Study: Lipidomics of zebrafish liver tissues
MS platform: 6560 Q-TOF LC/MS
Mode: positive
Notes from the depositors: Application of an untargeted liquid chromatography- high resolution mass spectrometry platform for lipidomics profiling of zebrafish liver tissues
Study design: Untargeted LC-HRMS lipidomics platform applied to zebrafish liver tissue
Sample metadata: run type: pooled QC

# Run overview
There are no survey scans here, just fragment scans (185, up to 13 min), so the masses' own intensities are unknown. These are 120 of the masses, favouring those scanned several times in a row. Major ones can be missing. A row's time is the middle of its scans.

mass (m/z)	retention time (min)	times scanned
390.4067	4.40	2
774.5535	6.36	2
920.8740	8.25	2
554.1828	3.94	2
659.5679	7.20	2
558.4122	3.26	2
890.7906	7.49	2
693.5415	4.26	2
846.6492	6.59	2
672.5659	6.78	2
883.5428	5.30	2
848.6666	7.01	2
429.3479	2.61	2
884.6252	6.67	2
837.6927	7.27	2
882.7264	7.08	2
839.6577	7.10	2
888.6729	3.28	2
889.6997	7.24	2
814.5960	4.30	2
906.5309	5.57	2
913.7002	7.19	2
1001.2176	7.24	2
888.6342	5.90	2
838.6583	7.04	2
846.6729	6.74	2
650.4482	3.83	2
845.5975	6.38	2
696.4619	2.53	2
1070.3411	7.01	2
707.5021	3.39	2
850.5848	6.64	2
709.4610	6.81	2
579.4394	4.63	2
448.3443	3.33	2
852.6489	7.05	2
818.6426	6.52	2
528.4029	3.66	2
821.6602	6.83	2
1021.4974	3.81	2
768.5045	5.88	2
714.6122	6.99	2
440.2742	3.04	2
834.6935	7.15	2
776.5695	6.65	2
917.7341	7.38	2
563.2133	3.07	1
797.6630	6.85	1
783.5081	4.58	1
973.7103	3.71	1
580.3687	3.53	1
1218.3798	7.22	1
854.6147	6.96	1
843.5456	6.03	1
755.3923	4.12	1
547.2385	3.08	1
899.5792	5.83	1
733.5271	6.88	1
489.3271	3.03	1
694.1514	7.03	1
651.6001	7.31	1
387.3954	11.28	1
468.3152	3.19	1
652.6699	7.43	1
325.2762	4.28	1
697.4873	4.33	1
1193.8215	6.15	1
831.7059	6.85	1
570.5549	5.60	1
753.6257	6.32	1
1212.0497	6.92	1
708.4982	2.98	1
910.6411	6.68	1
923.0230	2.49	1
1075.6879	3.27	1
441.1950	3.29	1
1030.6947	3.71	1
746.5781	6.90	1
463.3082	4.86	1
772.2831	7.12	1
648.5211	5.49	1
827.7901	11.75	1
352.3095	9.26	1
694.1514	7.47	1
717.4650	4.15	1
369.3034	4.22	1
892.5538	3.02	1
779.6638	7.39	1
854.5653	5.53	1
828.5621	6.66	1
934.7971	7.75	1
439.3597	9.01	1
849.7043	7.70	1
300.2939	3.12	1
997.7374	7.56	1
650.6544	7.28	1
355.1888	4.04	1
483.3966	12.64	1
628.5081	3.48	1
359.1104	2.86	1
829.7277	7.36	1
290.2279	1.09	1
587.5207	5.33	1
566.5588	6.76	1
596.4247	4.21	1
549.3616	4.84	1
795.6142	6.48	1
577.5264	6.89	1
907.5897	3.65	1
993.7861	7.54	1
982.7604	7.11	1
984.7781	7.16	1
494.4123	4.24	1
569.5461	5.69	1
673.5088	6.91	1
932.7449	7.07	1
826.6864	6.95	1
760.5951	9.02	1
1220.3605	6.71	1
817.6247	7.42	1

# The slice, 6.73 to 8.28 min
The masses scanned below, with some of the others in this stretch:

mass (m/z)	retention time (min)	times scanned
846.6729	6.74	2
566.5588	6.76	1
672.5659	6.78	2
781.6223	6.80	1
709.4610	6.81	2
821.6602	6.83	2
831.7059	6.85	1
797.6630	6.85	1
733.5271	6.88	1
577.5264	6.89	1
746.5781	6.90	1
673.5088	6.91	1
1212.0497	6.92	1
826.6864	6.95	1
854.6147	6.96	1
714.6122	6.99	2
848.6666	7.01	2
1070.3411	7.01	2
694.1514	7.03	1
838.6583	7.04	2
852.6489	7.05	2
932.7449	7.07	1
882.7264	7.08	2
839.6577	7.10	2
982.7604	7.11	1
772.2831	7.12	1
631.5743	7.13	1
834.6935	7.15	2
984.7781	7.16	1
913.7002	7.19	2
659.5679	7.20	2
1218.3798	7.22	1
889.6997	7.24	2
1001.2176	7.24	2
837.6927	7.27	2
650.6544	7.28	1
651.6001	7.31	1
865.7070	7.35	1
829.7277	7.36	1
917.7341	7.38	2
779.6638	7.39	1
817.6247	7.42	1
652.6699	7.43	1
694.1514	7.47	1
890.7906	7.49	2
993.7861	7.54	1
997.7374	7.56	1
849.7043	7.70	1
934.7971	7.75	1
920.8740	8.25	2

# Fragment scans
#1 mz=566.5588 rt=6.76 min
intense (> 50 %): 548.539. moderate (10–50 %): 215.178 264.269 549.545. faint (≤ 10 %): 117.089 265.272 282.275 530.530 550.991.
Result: Tentatively the lipid Cer 36:1;O2 (C36H71NO3, [M+H]+).
Fragment ions:
  215.178: C16H23+
  264.269: C18H34N+
  530.530: C36H68NO+ loss of 2 H2O
  548.539: C36H70NO2+ loss of H2O

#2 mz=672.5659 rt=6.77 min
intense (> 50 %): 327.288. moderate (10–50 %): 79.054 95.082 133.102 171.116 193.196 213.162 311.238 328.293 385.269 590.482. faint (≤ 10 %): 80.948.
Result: By mass alone: 133.102 C10H13+, 79.054 C6H7+.

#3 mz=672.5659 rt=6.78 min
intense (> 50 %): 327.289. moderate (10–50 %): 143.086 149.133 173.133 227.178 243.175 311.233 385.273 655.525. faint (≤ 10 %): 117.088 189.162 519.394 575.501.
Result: By mass alone: 173.133 C13H17+, 149.133 C11H17+, 143.086 C11H11+.

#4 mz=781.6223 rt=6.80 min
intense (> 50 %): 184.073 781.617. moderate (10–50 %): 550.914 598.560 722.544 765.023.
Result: Tentative composition C43H87N2NaO6P+.
Fragment ions:
  722.544: C40H78NNaO6P+ loss of C3H9N
  781.617: C43H87N2NaO6P+ (precursor)

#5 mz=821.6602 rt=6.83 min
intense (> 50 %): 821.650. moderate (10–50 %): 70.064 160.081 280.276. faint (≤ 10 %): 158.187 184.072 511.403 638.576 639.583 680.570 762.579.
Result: Tentative composition C46H91N2NaO6P+.
Fragment ions:
  511.403: C29H56N2O3P+
  762.579: C43H82NNaO6P+ loss of C3H9N
  821.650: C46H91N2NaO6P+ (precursor)

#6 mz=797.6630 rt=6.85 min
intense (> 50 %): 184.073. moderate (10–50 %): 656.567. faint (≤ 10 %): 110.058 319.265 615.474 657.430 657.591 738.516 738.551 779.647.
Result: The ion is C46H90N2O6P+. Class: Sphingolipids.
Fragment ions:
  184.073: C5H15NO4P+

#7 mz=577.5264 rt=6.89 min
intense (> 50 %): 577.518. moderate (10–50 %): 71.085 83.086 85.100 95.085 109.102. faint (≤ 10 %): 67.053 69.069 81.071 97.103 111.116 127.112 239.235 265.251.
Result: Tentative composition C37H69O4+.
Fragment ions:
  69.069: C5H9+
  71.085: C5H11+
  81.071: C6H9+
  83.086: C6H11+
  95.085: C7H11+
  109.102: C8H13+
  111.116: C8H15+
  127.112: C8H15O+
  265.251: C18H33O+
  577.518: C37H69O4+ (precursor)

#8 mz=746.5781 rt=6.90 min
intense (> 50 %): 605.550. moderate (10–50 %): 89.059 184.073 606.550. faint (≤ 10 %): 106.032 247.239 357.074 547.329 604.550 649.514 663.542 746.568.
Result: The ion is C41H81NO8P+. Class: Glycerophospholipids.
Fragment ions:
  184.073: C5H15NO4P+
  605.550: C39H73O4+
  746.568: C41H81NO8P+ (precursor)

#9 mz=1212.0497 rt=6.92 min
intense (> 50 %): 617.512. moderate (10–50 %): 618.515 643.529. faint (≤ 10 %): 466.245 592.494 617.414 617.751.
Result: Tentative composition C74H140NaO10+. Much of the strong signal is not assigned to this ion.

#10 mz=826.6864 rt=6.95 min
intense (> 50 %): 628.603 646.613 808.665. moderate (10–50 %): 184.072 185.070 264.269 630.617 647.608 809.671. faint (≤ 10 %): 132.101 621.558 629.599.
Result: Precursor loses H2O to 808.665, C6H12O6 to 646.613.

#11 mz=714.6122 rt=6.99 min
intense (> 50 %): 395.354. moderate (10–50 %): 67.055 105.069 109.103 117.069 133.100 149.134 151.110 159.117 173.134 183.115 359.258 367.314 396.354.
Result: By mass alone: 159.117 C12H15+, 105.069 C8H9+, 67.055 C5H7+.

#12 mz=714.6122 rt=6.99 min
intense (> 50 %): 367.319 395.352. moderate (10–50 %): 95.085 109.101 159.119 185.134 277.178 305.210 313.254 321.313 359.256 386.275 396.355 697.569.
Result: Tentative composition C45H80NO5+.
Fragment ions:
  95.085: C7H11+
  109.101: C8H13+
  277.178: C17H25O3+
  305.210: C19H29O3+
  313.254: C22H33O+
  321.313: C22H41O+
  359.256: C23H35O3+
  367.319: C23H43O3+
  395.352: C25H47O3+

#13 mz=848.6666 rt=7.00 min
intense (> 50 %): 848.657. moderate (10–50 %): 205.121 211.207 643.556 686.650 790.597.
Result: The ion is C48H91NNaO9+. This ion alone may not settle the call.
Fragment ions:
  790.597: C45H83NaO9+•
  848.657: C48H91NNaO9+ (precursor)

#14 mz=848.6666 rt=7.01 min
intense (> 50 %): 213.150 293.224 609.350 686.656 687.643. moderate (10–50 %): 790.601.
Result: Probably HexCer 42:2;O3, C48H91NO9, as [M+Na]+. This ion alone may not settle the call.
Fragment ions:
  213.150: C15H19N+•

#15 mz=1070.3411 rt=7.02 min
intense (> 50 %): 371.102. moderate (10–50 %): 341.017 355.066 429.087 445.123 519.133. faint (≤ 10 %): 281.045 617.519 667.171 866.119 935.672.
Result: Reads as siloxane background ion.

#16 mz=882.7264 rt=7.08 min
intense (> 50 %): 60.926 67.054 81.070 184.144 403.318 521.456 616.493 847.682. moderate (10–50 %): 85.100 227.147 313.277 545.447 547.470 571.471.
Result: Tentative composition C55H96NO7+.
Fragment ions:
  67.054: C5H7+
  81.070: C6H9+
  85.100: C6H13+
  313.277: C22H35N+•
  403.318: C26H43O3+
  521.456: C33H61O4+
  547.470: C35H63O4+
  571.471: C37H63O4+
  616.493: C38H66NO5+
  847.682: C55H91O6+ loss of H2O + NH3

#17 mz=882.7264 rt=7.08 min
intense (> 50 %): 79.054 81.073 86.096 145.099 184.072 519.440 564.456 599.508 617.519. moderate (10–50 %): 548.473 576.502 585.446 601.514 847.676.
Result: By mass alone: 86.096 C5H12N+, 79.054 C6H7+.

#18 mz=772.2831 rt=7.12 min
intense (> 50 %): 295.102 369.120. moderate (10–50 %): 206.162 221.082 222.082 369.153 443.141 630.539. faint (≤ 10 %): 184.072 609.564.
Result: Reads as siloxane background ion.

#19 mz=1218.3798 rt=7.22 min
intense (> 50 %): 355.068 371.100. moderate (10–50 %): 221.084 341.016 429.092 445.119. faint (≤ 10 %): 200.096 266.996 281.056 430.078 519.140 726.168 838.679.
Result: Reads as siloxane background ion.

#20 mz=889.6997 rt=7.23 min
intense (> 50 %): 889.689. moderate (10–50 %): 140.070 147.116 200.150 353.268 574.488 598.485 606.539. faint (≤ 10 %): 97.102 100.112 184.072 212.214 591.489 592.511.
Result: By mass alone: 147.116 C11H15+, 100.112 C6H14N+.

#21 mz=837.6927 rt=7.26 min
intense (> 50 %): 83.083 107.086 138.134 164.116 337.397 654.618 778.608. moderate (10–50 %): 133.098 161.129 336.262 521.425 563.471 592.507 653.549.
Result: Precursor loses C3H9N to 778.608. By mass alone: 107.086 C8H11+.

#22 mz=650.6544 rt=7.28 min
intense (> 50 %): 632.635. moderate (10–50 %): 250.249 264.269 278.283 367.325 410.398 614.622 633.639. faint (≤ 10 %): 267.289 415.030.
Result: C42H84NO3+; most likely C42H83NO3 as [M+H]+. No structure assigned.
Fragment ions:
  264.269: C18H34N+
  278.283: C19H36N+
  410.398: C26H52NO2+
  614.622: C42H80NO+ loss of 2 H2O
  632.635: C42H82NO2+ loss of H2O

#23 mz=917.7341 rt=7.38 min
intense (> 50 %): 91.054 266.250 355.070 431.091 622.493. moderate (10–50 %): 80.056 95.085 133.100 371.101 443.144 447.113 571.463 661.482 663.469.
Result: By mass alone: 133.100 C10H13+, 95.085 C7H11+, 91.054 C7H7+.

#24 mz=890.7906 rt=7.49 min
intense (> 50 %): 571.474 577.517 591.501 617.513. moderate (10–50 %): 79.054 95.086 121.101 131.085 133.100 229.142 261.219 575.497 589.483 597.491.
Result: Tentative composition C55H104NO7+.
Fragment ions:
  79.054: C6H7+
  95.086: C7H11+
  121.101: C9H13+
  131.085: C10H11+
  133.100: C10H13+
  229.142: C12H21O4+
  577.517: C37H69O4+
  589.483: C37H65O5+
  591.501: C37H67O5+
  617.513: C39H69O5+

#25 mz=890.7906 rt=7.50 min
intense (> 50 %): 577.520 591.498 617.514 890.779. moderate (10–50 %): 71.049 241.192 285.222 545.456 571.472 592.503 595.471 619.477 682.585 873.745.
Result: Unassigned.

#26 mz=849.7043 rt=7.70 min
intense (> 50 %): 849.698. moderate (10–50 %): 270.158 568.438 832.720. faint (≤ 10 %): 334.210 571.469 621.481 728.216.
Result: Tentative composition C55H93O6+.

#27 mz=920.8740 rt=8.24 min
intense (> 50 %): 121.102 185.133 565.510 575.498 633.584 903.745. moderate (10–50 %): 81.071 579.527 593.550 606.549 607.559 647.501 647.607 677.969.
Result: Lipid: TG 55:1 (C58H110O6, [M+NH4]+).
Fragment ions:
  81.071: C6H9+
  185.133: C14H17+
  593.550: C38H73O4+
  633.584: C41H77O4+

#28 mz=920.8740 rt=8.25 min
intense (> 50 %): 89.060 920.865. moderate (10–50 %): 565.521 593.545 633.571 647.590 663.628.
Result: Tentative composition C58H114NO6+.
Fragment ions:
  565.521: C36H69O4+
  633.571: C40H75NO4+•
  663.628: C43H83O4+
  920.865: C58H114NO6+ (precursor)

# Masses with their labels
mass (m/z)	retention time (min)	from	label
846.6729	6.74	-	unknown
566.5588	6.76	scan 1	tentatively Cer 36:1;O2, C36H71NO3 [M+H]+
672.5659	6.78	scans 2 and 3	unknown
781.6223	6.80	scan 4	tentatively C43H87N2NaO6P+
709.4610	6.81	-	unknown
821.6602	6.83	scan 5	tentatively C46H91N2NaO6P+
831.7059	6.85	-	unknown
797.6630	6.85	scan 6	C46H90N2O6P+
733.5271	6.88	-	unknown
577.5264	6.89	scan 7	tentatively C37H69O4+
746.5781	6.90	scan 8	C41H81NO8P+
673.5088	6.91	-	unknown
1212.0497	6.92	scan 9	tentatively C74H140NaO10+ (the spectrum may be mixed)
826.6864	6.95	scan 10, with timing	probably [M+H]+ of the molecule that gives 848.6666 (likely HexCer 42:2;O3)
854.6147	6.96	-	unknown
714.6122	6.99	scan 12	tentatively C45H80NO5+
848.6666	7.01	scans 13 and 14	likely HexCer 42:2;O3, C48H91NO9 [M+Na]+
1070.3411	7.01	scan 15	probably a siloxane background ion
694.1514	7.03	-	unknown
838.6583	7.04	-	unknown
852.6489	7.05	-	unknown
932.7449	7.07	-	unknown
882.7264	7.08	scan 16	tentatively C55H96NO7+
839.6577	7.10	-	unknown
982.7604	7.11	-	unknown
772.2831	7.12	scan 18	probably a siloxane background ion
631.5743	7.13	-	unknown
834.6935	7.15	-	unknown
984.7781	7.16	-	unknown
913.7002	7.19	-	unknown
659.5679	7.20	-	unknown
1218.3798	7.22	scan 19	probably a siloxane background ion
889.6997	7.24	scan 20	unknown
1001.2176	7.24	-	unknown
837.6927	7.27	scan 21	unknown
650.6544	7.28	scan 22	probably C42H83NO3 [M+H]+
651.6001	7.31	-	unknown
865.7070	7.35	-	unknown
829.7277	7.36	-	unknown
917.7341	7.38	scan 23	unknown
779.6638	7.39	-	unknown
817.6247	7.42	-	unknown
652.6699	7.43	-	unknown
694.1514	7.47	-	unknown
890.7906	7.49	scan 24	tentatively C55H104NO7+
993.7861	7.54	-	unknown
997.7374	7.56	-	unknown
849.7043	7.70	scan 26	tentatively C55H93O6+
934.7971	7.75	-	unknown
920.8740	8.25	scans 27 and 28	TG 55:1, C58H110O6 [M+NH4]+

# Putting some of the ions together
- At 7.01 min, 2 masses probably come from one molecule, likely HexCer 42:2;O3 (C48H91NO9): 848.6666 [M+Na]+ and 826.6864 [M+H]+.